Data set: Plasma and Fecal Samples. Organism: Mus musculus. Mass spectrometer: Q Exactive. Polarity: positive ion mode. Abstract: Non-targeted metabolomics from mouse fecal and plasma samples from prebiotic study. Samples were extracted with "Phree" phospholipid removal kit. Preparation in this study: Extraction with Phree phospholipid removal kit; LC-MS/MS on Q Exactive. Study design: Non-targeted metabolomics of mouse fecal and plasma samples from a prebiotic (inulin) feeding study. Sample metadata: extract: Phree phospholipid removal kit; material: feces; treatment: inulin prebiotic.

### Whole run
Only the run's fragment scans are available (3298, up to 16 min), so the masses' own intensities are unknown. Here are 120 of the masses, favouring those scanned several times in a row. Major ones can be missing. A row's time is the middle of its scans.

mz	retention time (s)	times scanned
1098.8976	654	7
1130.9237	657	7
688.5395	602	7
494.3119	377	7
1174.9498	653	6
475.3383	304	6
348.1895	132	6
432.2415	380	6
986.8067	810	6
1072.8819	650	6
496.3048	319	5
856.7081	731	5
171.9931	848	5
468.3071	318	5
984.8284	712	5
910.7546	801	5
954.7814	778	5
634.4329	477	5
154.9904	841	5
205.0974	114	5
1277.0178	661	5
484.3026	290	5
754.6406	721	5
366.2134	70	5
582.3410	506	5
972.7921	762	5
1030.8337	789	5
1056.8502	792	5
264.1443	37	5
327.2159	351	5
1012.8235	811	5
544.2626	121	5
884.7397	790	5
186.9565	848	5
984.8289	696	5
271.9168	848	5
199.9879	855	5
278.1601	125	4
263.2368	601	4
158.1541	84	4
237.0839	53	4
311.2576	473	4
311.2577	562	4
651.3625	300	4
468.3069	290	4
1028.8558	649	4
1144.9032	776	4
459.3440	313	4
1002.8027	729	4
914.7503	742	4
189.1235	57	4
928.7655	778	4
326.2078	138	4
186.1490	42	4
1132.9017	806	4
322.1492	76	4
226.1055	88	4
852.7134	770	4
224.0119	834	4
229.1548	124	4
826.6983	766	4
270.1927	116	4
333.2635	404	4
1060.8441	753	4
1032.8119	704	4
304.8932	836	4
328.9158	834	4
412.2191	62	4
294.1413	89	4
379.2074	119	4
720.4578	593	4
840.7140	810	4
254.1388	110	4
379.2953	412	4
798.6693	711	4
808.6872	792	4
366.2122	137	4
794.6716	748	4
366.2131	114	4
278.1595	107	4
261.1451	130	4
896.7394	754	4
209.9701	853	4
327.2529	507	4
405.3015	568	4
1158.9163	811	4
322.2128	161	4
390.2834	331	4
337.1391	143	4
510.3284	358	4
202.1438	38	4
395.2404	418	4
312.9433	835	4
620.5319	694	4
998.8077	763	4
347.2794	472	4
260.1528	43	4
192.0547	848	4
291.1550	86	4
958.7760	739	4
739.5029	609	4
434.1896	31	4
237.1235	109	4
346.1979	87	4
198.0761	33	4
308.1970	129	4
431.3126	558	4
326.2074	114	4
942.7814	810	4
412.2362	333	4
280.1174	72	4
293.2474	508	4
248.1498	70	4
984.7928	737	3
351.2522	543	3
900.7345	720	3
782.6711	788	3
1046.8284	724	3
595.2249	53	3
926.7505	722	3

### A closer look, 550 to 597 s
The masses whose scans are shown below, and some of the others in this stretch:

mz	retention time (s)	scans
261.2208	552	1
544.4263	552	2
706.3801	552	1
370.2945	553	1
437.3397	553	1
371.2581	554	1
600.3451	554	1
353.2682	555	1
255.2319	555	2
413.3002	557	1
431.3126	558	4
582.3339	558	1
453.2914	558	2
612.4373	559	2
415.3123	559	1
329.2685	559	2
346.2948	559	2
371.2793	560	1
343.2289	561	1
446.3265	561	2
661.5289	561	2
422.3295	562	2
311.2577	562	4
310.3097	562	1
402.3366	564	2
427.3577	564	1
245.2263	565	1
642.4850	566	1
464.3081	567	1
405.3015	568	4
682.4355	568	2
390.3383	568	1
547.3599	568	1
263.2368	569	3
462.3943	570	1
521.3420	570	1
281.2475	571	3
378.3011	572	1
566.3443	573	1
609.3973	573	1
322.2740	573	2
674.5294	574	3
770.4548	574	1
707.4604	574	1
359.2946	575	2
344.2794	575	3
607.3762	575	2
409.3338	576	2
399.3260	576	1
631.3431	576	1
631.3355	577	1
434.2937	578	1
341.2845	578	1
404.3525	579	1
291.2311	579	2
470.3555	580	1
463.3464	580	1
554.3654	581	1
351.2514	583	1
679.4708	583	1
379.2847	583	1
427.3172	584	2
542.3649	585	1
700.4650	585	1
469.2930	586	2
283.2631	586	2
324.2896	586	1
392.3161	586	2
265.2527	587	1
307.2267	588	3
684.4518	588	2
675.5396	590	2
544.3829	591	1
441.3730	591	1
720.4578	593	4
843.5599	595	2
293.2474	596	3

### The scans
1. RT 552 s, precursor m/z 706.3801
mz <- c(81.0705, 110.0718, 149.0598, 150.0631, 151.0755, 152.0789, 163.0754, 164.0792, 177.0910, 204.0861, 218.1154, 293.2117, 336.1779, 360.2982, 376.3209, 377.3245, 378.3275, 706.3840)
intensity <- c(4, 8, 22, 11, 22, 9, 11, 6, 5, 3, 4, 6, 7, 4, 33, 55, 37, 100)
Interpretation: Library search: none. No confident formula. By mass alone: 81.0705 C6H9+.

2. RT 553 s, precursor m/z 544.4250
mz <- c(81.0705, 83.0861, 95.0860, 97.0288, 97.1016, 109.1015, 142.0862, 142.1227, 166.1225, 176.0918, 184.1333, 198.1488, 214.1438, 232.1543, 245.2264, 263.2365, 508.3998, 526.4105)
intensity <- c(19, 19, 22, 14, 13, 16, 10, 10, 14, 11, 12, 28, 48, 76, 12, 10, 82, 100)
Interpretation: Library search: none. No confident formula. By mass alone: 142.1227 C8H16NO+, 109.1015 C8H13+, 97.1016 C7H13+, 97.0288 C5H5O2+, 95.0860 C7H11+, 83.0861 C6H11+, 81.0705 C6H9+.

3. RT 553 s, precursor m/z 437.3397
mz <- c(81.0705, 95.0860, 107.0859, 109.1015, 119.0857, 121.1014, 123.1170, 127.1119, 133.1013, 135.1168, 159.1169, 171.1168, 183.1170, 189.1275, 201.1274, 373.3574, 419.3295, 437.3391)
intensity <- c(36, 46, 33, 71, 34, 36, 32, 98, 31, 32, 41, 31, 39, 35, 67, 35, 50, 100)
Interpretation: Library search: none. No confident formula. Mass differences fit H2O to 419.3295. By mass alone: 171.1168 C13H15+, 159.1169 C12H15+, 135.1168 C10H15+, 133.1013 C10H13+, 127.1119 C8H15O+, 123.1170 C9H15+, 121.1014 C9H13+, 119.0857 C9H11+, 109.1015 C8H13+, 107.0859 C8H11+, 95.0860 C7H11+, 81.0705 C6H9+.

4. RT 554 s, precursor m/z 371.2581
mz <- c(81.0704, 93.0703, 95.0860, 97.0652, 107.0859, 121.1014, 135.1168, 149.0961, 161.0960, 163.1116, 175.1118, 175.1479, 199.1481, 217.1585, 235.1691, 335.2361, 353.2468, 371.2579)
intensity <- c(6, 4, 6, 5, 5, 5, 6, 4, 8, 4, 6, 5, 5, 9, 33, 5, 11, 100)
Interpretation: [M+H]+ of C24H34O3, probably 3-oxochola-4,6-dien-24-oate, CC(CCC(=O)O)C1CCC2C3C=CC4=CC(=O)CCC4(C)C3CCC12C. Class: Steroids and steroid derivatives.
Peak formulas, by exact mass: 81.0704 C6H9+ | 93.0703 C7H9+ | 95.0860 C7H11+ | 97.0652 C6H9O+ | 107.0859 C8H11+ | 121.1014 C9H13+ | 135.1168 C10H15+ | 149.0961 C10H13O+ | 161.0960 C11H13O+ | 163.1116 C11H15O+ | 175.1118 C12H15O+ | 175.1479 C13H19+ | 199.1481 C15H19+ | 217.1585 C15H21O+ | 235.1691 C15H23O2+ | 335.2361 C24H31O+ (2 H2O lost) | 353.2468 C24H33O2+ (H2O lost) | 371.2579 precursor
Structure candidates for C24H34O3 [M+H]+, most likely first: 0.86 3-oxochola-4,6-dien-24-oate, CC(CCC(=O)O)C1CCC2C3C=CC4=CC(=O)CCC4(C)C3CCC12C | 0.03 C=CCC1CC2=CC(=O)CCC2(C)C2CCC3(C)C(CC(=O)O)CCC3C12 | 0.11 not listed

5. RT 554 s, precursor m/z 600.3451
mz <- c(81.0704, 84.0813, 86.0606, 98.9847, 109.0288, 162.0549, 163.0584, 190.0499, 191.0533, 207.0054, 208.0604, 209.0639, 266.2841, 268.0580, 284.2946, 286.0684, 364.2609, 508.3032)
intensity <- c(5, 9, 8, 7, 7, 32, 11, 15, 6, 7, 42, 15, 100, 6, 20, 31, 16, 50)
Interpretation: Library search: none. No confident formula. By mass alone: 109.0288 C6H5O2+, 86.0606 C4H8NO+, 84.0813 C5H10N+, 81.0704 C6H9+.

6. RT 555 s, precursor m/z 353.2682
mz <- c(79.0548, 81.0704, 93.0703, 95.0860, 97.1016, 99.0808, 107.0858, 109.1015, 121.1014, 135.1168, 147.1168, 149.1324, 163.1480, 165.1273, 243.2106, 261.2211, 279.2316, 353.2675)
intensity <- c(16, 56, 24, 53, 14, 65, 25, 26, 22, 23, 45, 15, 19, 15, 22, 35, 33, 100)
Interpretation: C21H37O4+; most likely C21H38O5 as [M+H-H2O]+. No structure assigned.
Peak formulas, by exact mass: 79.0548 C6H7+ | 81.0704 C6H9+ | 93.0703 C7H9+ | 95.0860 C7H11+ | 97.1016 C7H13+ | 99.0808 C6H11O+ | 107.0858 C8H11+ | 109.1015 C8H13+ | 121.1014 C9H13+ | 135.1168 C10H15+ | 147.1168 C11H15+ | 149.1324 C11H17+ | 163.1480 C12H19+ | 165.1273 C11H17O+ | 243.2106 C18H27+ | 261.2211 C18H29O+ (C3H8O3 lost) | 279.2316 C18H31O2+ (C3H6O2 lost) | 353.2675 precursor

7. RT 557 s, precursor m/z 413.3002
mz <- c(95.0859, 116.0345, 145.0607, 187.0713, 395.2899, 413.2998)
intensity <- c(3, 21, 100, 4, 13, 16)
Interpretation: Tentative composition C20H46O6P+. May be an in-source fragment. Some main peaks are unassigned, so the spectrum may be mixed.

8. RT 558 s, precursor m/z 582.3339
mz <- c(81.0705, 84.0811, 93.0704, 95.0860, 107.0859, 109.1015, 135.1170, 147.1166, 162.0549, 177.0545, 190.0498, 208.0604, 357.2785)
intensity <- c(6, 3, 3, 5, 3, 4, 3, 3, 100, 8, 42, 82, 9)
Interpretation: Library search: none. Tentative formulas, best first: C34H49NO5P+, score 0.17. By mass alone: 81.0705 C6H9+.

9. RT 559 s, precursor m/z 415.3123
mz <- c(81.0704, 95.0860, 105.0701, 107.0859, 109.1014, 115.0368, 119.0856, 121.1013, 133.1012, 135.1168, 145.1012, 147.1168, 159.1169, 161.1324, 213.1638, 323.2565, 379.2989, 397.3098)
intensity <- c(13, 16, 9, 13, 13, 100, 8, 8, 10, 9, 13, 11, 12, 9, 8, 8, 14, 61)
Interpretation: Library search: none. No confident formula. By mass alone: 161.1324 C12H17+, 159.1169 C12H15+, 147.1168 C11H15+, 145.1012 C11H13+, 135.1168 C10H15+, 133.1012 C10H13+, 121.1013 C9H13+, 119.0856 C9H11+, 109.1014 C8H13+, 107.0859 C8H11+, 105.0701 C8H9+, 95.0860 C7H11+, 81.0704 C6H9+.

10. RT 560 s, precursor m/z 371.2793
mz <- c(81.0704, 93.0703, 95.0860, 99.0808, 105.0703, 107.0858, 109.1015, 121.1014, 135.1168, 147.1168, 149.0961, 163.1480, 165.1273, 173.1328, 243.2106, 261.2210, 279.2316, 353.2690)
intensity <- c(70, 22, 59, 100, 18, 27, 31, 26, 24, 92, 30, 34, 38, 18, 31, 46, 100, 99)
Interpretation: Comes out with scan 6, and the two masses fit one molecule, C21H38O5, as [M+H-H2O]+ there and [M+H]+ here. Probably MG 18:2;O, C21H38O5, as [M+H]+.
Peak formulas, by exact mass: 81.0704 C6H9+ | 93.0703 C7H9+ | 95.0860 C7H11+ | 99.0808 C6H11O+ | 105.0703 C8H9+ | 107.0858 C8H11+ | 109.1015 C8H13+ | 121.1014 C9H13+ | 135.1168 C10H15+ | 147.1168 C11H15+ | 149.0961 C10H13O+ | 163.1480 C12H19+ | 165.1273 C11H17O+ | 173.1328 C13H17+ | 243.2106 C18H27+ | 261.2210 C18H29O+ | 279.2316 C18H31O2+ (C3H8O3 lost) | 353.2690 C21H37O4+ (H2O lost)

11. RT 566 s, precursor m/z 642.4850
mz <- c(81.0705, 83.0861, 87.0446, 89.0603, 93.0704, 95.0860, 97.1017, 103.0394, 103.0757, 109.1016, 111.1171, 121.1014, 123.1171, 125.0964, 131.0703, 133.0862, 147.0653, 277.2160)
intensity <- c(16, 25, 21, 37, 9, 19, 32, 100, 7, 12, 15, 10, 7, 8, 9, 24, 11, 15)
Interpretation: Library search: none. No confident formula. By mass alone: 133.0862 C6H13O3+, 131.0703 C6H11O3+, 125.0964 C8H13O+, 123.1171 C9H15+, 121.1014 C9H13+, 111.1171 C8H15+, 109.1016 C8H13+, 103.0757 C5H11O2+, 103.0394 C4H7O3+, 97.1017 C7H13+, 95.0860 C7H11+, 93.0704 C7H9+, 89.0603 C4H9O2+, 87.0446 C4H7O2+, 83.0861 C6H11+, 81.0705 C6H9+.

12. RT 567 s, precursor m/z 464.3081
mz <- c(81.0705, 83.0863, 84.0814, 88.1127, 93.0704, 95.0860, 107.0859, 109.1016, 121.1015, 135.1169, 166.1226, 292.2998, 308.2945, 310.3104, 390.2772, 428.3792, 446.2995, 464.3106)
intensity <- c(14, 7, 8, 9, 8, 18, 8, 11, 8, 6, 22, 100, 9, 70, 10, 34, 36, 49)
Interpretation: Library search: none. No confident formula. Mass differences fit H2O to 446.2995. By mass alone: 135.1169 C10H15+, 121.1015 C9H13+, 109.1016 C8H13+, 107.0859 C8H11+, 95.0860 C7H11+, 93.0704 C7H9+, 88.1127 C5H14N+, 84.0814 C5H10N+, 83.0863 C6H11+, 81.0705 C6H9+.

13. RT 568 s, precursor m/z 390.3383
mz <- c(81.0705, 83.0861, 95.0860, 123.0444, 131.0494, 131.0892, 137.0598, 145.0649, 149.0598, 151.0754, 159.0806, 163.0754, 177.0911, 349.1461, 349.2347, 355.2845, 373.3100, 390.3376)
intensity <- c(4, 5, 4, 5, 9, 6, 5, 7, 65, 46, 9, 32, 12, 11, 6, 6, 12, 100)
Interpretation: The ion is C25H44NO2+. Class: Carboxylic acids and derivatives.
Peak formulas, by exact mass: 81.0705 C6H9+ | 83.0861 C6H11+ | 95.0860 C7H11+ | 123.0444 C7H7O2+ | 131.0494 C9H7O+ | 137.0598 C8H9O2+ | 145.0649 C10H9O+ | 149.0598 C9H9O2+ | 151.0754 C9H11O2+ | 159.0806 C11H11O+ | 163.0754 C10H11O2+ | 177.0911 C11H13O2+ | 373.3100 C25H41O2+ (NH3 lost) | 390.3376 precursor

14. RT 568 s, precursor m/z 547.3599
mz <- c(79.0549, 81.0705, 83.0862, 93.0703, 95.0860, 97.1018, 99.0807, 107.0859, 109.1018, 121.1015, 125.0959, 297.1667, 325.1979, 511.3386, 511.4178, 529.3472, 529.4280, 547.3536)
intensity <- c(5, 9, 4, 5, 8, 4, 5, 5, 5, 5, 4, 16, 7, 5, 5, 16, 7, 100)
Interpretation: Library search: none. Tentative formulas, best first: C27H51N2O9+, score 0.57. Top candidate: [M+H]+ of C27H50N2O9. Under C27H51N2O9+: assigned ions: 529.3472 C27H49N2O8+, 511.3386 C27H47N2O7+, 325.1979 C13H29N2O7+, 297.1667 C11H25N2O7+, 125.0959 C8H13O+, 121.1015 C9H13+, 109.1018 C8H13+, 107.0859 C8H11+, 99.0807 C6H11O+, 97.1018 C7H13+, 95.0860 C7H11+, 93.0703 C7H9+, 83.0862 C6H11+, 81.0705 C6H9+, 79.0549 C6H7+. Mass differences fit 2 H2O to 511.3386.

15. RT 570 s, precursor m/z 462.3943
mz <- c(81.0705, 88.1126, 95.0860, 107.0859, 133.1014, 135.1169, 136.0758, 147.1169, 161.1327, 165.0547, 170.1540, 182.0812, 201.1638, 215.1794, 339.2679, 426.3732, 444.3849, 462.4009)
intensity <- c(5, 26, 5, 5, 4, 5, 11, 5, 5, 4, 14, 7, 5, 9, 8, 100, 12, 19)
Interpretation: C29H52NO3+; most likely C29H51NO3 as [M+H]+. No structure assigned. Class: Steroids and steroid derivatives.
Peak formulas, by exact mass: 81.0705 C6H9+ | 88.1126 C5H14N+ | 95.0860 C7H11+ | 107.0859 C8H11+ | 133.1014 C10H13+ | 135.1169 C10H15+ | 136.0758 C8H10NO+ | 147.1169 C11H15+ | 161.1327 C12H17+ | 165.0547 C9H9O3+ | 170.1540 C10H20NO+ | 182.0812 C9H12NO3+ | 201.1638 C15H21+ | 215.1794 C16H23+ | 426.3732 C29H48NO+ (2 H2O lost) | 444.3849 C29H50NO2+ (H2O lost)

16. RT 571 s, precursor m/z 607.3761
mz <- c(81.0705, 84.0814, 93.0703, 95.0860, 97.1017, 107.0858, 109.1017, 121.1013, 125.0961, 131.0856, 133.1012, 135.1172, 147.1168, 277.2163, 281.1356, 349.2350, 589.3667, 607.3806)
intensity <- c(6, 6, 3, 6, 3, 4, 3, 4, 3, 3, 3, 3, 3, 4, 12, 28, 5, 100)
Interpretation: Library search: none. No confident formula. Mass differences fit H2O to 589.3667. By mass alone: 147.1168 C11H15+, 135.1172 C10H15+, 133.1012 C10H13+, 131.0856 C10H11+, 125.0961 C8H13O+, 121.1013 C9H13+, 109.1017 C8H13+, 107.0858 C8H11+, 97.1017 C7H13+, 95.0860 C7H11+, 93.0703 C7H9+, 84.0814 C5H10N+, 81.0705 C6H9+.

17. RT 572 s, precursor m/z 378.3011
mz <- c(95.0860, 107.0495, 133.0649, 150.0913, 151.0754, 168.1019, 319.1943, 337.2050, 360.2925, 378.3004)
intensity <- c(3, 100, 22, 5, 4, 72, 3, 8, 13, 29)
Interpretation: The ion is C23H40NO3+. Class: Benzene and substituted derivatives.
Peak formulas, by exact mass: 107.0495 C7H7O+ | 133.0649 C9H9O+ | 150.0913 C9H12NO+ | 151.0754 C9H11O2+ | 168.1019 C9H14NO2+ | 378.3004 precursor

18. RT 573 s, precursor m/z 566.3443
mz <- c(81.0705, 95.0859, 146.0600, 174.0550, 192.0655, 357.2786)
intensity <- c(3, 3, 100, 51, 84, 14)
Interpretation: C34H48NO6+; most likely C34H47NO6 as [M+H]+. No structure assigned.
Peak formulas, by exact mass: 146.0600 C9H8NO+ | 174.0550 C10H8NO2+ | 192.0655 C10H10NO3+ | 357.2786 C24H37O2+
Structure candidates for C34H47NO6 [M+H]+, most likely first: 0.17 CC(CCC(=O)O)C1CCC2C3C(O)CC4CC(OC(=O)CC5C(=O)Nc6ccccc65)CCC4(C)C3CCC12C (in silico) | 0.05 CC(CCC(=O)O)C1CCC2C3CC(O)C4CC(OC(=O)CC5C(=O)Nc6ccccc65)CCC4(C)C3CCC12C (in silico) | 0.78 not listed

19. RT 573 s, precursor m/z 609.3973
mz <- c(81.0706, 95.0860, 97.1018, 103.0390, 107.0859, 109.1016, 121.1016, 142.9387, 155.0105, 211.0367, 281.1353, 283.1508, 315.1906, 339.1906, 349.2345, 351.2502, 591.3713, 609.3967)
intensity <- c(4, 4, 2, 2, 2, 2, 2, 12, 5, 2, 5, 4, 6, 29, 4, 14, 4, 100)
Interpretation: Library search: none. No confident formula. By mass alone: 121.1016 C9H13+, 109.1016 C8H13+, 107.0859 C8H11+, 103.0390 C4H7O3+, 97.1018 C7H13+, 95.0860 C7H11+, 81.0706 C6H9+.

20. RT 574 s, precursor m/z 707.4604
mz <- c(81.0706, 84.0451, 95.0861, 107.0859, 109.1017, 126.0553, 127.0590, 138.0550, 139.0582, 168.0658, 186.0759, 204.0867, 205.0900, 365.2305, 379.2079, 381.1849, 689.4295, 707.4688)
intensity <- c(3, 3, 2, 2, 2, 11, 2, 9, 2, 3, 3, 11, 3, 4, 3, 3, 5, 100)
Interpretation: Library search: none. No confident formula. By mass alone: 168.0658 C8H10NO3+, 138.0550 C7H8NO2+, 126.0553 C6H8NO2+, 109.1017 C8H13+, 107.0859 C8H11+, 95.0861 C7H11+, 84.0451 C4H6NO+, 81.0706 C6H9+.

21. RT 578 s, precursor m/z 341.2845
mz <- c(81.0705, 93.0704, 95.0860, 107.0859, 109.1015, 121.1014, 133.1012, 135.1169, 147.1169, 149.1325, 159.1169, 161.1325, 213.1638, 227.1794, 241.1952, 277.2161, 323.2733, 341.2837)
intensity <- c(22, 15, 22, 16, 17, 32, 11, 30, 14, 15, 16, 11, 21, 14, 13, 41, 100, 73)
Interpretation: The ion is C24H37O+. Class: Steroids and steroid derivatives.
Peak formulas, by exact mass: 81.0705 C6H9+ | 93.0704 C7H9+ | 95.0860 C7H11+ | 107.0859 C8H11+ | 109.1015 C8H13+ | 121.1014 C9H13+ | 133.1012 C10H13+ | 135.1169 C10H15+ | 147.1169 C11H15+ | 149.1325 C11H17+ | 159.1169 C12H15+ | 161.1325 C12H17+ | 213.1638 C16H21+ | 227.1794 C17H23+ | 241.1952 C18H25+ | 323.2733 C24H35+ (H2O lost) | 341.2837 precursor

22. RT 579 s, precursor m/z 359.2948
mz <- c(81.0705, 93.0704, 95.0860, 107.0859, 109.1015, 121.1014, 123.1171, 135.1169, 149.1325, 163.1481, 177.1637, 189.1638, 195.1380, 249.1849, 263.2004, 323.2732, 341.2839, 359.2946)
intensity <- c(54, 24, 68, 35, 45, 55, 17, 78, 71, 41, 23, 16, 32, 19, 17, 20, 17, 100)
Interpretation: C24H40O3, seen as [M+H-H2O]+. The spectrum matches Lithocholic acid, C1CC2C(CCC3CC(O)CCC32C)C2CCC(C(C)CCC(=O)O)C12C (MSI level 2).
Peak formulas, by exact mass: 81.0705 C6H9+ | 93.0704 C7H9+ | 95.0860 C7H11+ | 107.0859 C8H11+ | 109.1015 C8H13+ | 121.1014 C9H13+ | 123.1171 C9H15+ | 135.1169 C10H15+ | 149.1325 C11H17+ | 163.1481 C12H19+ | 177.1637 C13H21+ | 189.1638 C14H21+ | 195.1380 C12H19O2+ | 249.1849 C16H25O2+ | 263.2004 C17H27O2+ (C7H12 lost) | 323.2732 C24H35+ (2 H2O lost) | 341.2839 C24H37O+ (H2O lost) | 359.2946 precursor

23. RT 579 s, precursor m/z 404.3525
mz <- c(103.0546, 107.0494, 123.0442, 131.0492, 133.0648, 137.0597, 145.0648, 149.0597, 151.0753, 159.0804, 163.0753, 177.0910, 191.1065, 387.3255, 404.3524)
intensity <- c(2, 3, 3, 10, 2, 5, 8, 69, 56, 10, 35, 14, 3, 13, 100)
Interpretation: The ion is C26H46NO2+. Class: Carboxylic acids and derivatives.
Peak formulas, by exact mass: 107.0494 C7H7O+ | 123.0442 C7H7O2+ | 131.0492 C9H7O+ | 137.0597 C8H9O2+ | 145.0648 C10H9O+ | 149.0597 C9H9O2+ | 151.0753 C9H11O2+ | 159.0804 C11H11O+ | 163.0753 C10H11O2+ | 177.0910 C11H13O2+ | 191.1065 C12H15O2+ | 387.3255 C26H43O2+ (NH3 lost) | 404.3524 precursor

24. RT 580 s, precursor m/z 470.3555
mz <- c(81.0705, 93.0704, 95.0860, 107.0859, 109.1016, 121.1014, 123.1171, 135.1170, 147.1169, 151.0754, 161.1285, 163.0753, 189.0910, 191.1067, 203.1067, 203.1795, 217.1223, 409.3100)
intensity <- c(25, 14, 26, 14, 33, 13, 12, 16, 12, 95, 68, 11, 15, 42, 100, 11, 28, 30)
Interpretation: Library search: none. No confident formula. By mass alone: 161.1285 C7H17N2O2+, 147.1169 C11H15+, 135.1170 C10H15+, 123.1171 C9H15+, 121.1014 C9H13+, 109.1016 C8H13+, 107.0859 C8H11+, 95.0860 C7H11+, 93.0704 C7H9+, 81.0705 C6H9+.

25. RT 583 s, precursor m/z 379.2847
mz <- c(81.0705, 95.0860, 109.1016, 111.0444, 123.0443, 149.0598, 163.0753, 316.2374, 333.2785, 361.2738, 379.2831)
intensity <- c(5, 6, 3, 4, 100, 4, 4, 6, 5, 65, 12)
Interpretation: The ion is C23H39O4+.
Peak formulas, by exact mass: 81.0705 C6H9+ | 95.0860 C7H11+ | 123.0443 C7H7O2+ | 149.0598 C9H9O2+ | 163.0753 C10H11O2+ | 333.2785 C22H37O2+ (CH2O2 lost) | 361.2738 C23H37O3+ (H2O lost) | 379.2831 precursor

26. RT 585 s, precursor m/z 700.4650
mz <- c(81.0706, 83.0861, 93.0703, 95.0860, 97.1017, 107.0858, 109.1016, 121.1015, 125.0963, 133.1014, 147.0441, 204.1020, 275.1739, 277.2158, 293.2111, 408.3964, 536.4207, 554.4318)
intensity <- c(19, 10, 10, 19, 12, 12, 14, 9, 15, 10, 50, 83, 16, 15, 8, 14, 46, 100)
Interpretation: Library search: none. No confident formula. By mass alone: 133.1014 C10H13+, 125.0963 C8H13O+, 121.1015 C9H13+, 109.1016 C8H13+, 107.0858 C8H11+, 97.1017 C7H13+, 95.0860 C7H11+, 93.0703 C7H9+, 83.0861 C6H11+, 81.0706 C6H9+.

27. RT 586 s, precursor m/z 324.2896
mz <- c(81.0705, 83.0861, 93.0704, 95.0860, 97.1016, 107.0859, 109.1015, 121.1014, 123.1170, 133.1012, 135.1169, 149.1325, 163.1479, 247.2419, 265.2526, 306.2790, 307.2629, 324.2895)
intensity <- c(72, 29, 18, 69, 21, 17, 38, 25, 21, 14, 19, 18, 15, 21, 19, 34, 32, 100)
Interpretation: The ion is C20H38NO2+.
Peak formulas, by exact mass: 81.0705 C6H9+ | 83.0861 C6H11+ | 93.0704 C7H9+ | 95.0860 C7H11+ | 97.1016 C7H13+ | 107.0859 C8H11+ | 109.1015 C8H13+ | 121.1014 C9H13+ | 123.1170 C9H15+ | 133.1012 C10H13+ | 135.1169 C10H15+ | 149.1325 C11H17+ | 163.1479 C12H19+ | 247.2419 C18H31+ (C2H7NO2 lost) | 265.2526 C18H33O+ (C2H5NO lost) | 306.2790 C20H36NO+ (H2O lost) | 307.2629 C20H35O2+ (NH3 lost) | 324.2895 precursor

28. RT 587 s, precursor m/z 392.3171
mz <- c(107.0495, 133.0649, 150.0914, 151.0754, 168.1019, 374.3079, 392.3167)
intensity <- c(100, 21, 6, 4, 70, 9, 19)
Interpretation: C24H42NO3+; most likely C24H41NO3 as [M+H]+. No structure assigned. Class: Benzene and substituted derivatives.
Peak formulas, by exact mass: 107.0495 C7H7O+ | 133.0649 C9H9O+ | 150.0914 C9H12NO+ | 168.1019 C9H14NO2+ | 392.3167 precursor
Structure candidates for C24H41NO3 [M+H]+, most likely first: 0.16 CCCCCCCCCCCCCCC(=O)NC(CO)Cc1ccc(O)cc1 (in silico) | 0.84 not listed

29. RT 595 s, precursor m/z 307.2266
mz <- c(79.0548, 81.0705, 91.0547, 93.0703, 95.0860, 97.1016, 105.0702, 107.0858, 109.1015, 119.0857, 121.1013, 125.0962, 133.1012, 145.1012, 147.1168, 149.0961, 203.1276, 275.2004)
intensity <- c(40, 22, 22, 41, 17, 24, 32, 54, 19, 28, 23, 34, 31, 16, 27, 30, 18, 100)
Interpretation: The ion is C19H31O3+.
Peak formulas, by exact mass: 79.0548 C6H7+ | 81.0705 C6H9+ | 91.0547 C7H7+ | 93.0703 C7H9+ | 95.0860 C7H11+ | 97.1016 C7H13+ | 105.0702 C8H9+ | 107.0858 C8H11+ | 109.1015 C8H13+ | 119.0857 C9H11+ | 121.1013 C9H13+ | 125.0962 C8H13O+ | 133.1012 C10H13+ | 145.1012 C11H13+ | 147.1168 C11H15+ | 149.0961 C10H13O+ | 275.2004 C18H27O2+ (CH4O lost)

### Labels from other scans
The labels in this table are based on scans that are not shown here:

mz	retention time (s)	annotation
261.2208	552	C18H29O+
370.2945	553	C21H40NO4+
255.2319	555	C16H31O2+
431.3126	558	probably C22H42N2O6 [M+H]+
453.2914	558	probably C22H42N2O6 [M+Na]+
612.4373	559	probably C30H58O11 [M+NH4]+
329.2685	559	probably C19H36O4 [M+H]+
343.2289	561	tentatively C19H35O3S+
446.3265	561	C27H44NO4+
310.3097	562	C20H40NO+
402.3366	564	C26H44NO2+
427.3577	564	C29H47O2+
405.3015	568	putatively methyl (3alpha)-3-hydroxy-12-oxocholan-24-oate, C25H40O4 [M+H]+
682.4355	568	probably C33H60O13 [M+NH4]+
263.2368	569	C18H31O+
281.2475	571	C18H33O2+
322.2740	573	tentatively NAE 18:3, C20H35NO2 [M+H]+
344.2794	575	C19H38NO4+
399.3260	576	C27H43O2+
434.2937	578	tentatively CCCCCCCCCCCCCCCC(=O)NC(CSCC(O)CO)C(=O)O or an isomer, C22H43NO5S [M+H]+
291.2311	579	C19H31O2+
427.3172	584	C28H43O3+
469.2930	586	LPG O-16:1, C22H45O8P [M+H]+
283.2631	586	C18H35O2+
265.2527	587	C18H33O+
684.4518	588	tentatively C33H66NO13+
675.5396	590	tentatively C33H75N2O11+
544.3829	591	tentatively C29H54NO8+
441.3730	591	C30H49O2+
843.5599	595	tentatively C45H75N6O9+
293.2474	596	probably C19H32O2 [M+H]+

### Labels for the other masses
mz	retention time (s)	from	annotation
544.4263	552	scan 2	unlabelled
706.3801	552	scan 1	unlabelled
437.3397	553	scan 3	unlabelled
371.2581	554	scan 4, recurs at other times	likely 3-oxochola-4,6-dien-24-oate, C24H34O3 [M+H]+ (perhaps background, or a peak's tail)
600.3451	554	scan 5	unlabelled
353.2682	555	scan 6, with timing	probably [M+H-H2O]+ of the molecule that gives 371.2793 (likely MG 18:2;O)
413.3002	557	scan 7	tentatively C20H46O6P+ (the spectrum may be mixed)
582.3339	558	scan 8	unlabelled
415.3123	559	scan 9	unlabelled
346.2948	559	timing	probably [M+NH4]+ of the molecule that gives 329.2685 (C19H36O4)
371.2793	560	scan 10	likely MG 18:2;O, C21H38O5 [M+H]+
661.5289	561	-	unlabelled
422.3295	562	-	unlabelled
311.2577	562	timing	probably [M+H-H2O]+ of the molecule that gives 329.2685 (C19H36O4)
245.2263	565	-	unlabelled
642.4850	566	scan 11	unlabelled
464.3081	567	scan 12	unlabelled
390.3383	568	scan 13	C25H44NO2+
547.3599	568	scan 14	unlabelled
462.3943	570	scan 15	probably C29H51NO3 [M+H]+
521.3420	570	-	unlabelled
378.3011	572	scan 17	C23H40NO3+
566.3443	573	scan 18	probably C34H47NO6 [M+H]+
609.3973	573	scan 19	unlabelled
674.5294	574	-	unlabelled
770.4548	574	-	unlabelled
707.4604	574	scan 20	unlabelled
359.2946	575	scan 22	putatively Lithocholic acid, C24H40O3 [M+H-H2O]+
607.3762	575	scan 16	unlabelled
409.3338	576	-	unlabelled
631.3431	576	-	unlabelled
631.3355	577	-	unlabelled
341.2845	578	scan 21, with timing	probably [M+H-2H2O]+ of the molecule that gives 359.2946 (putatively Lithocholic acid)
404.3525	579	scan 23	C26H46NO2+
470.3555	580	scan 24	unlabelled
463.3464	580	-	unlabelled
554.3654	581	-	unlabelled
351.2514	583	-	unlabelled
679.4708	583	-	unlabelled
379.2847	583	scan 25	C23H39O4+
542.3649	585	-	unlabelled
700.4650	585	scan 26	unlabelled
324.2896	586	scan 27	C20H38NO2+
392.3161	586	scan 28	probably C24H41NO3 [M+H]+
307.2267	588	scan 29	C19H31O3+
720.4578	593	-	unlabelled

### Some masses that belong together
- At 559 s, 3 masses probably come from one molecule, C19H36O4: 329.2685 [M+H]+, 346.2948 [M+NH4]+ and 311.2577 [M+H-H2O]+.
- At 560 s, 2 masses probably come from one molecule, likely MG 18:2;O (C21H38O5): 371.2793 [M+H]+ and 353.2682 [M+H-H2O]+.
- At 575 s, 2 masses probably come from one molecule, putatively Lithocholic acid (C24H40O3): 359.2946 [M+H-H2O]+ and 341.2845 [M+H-2H2O]+.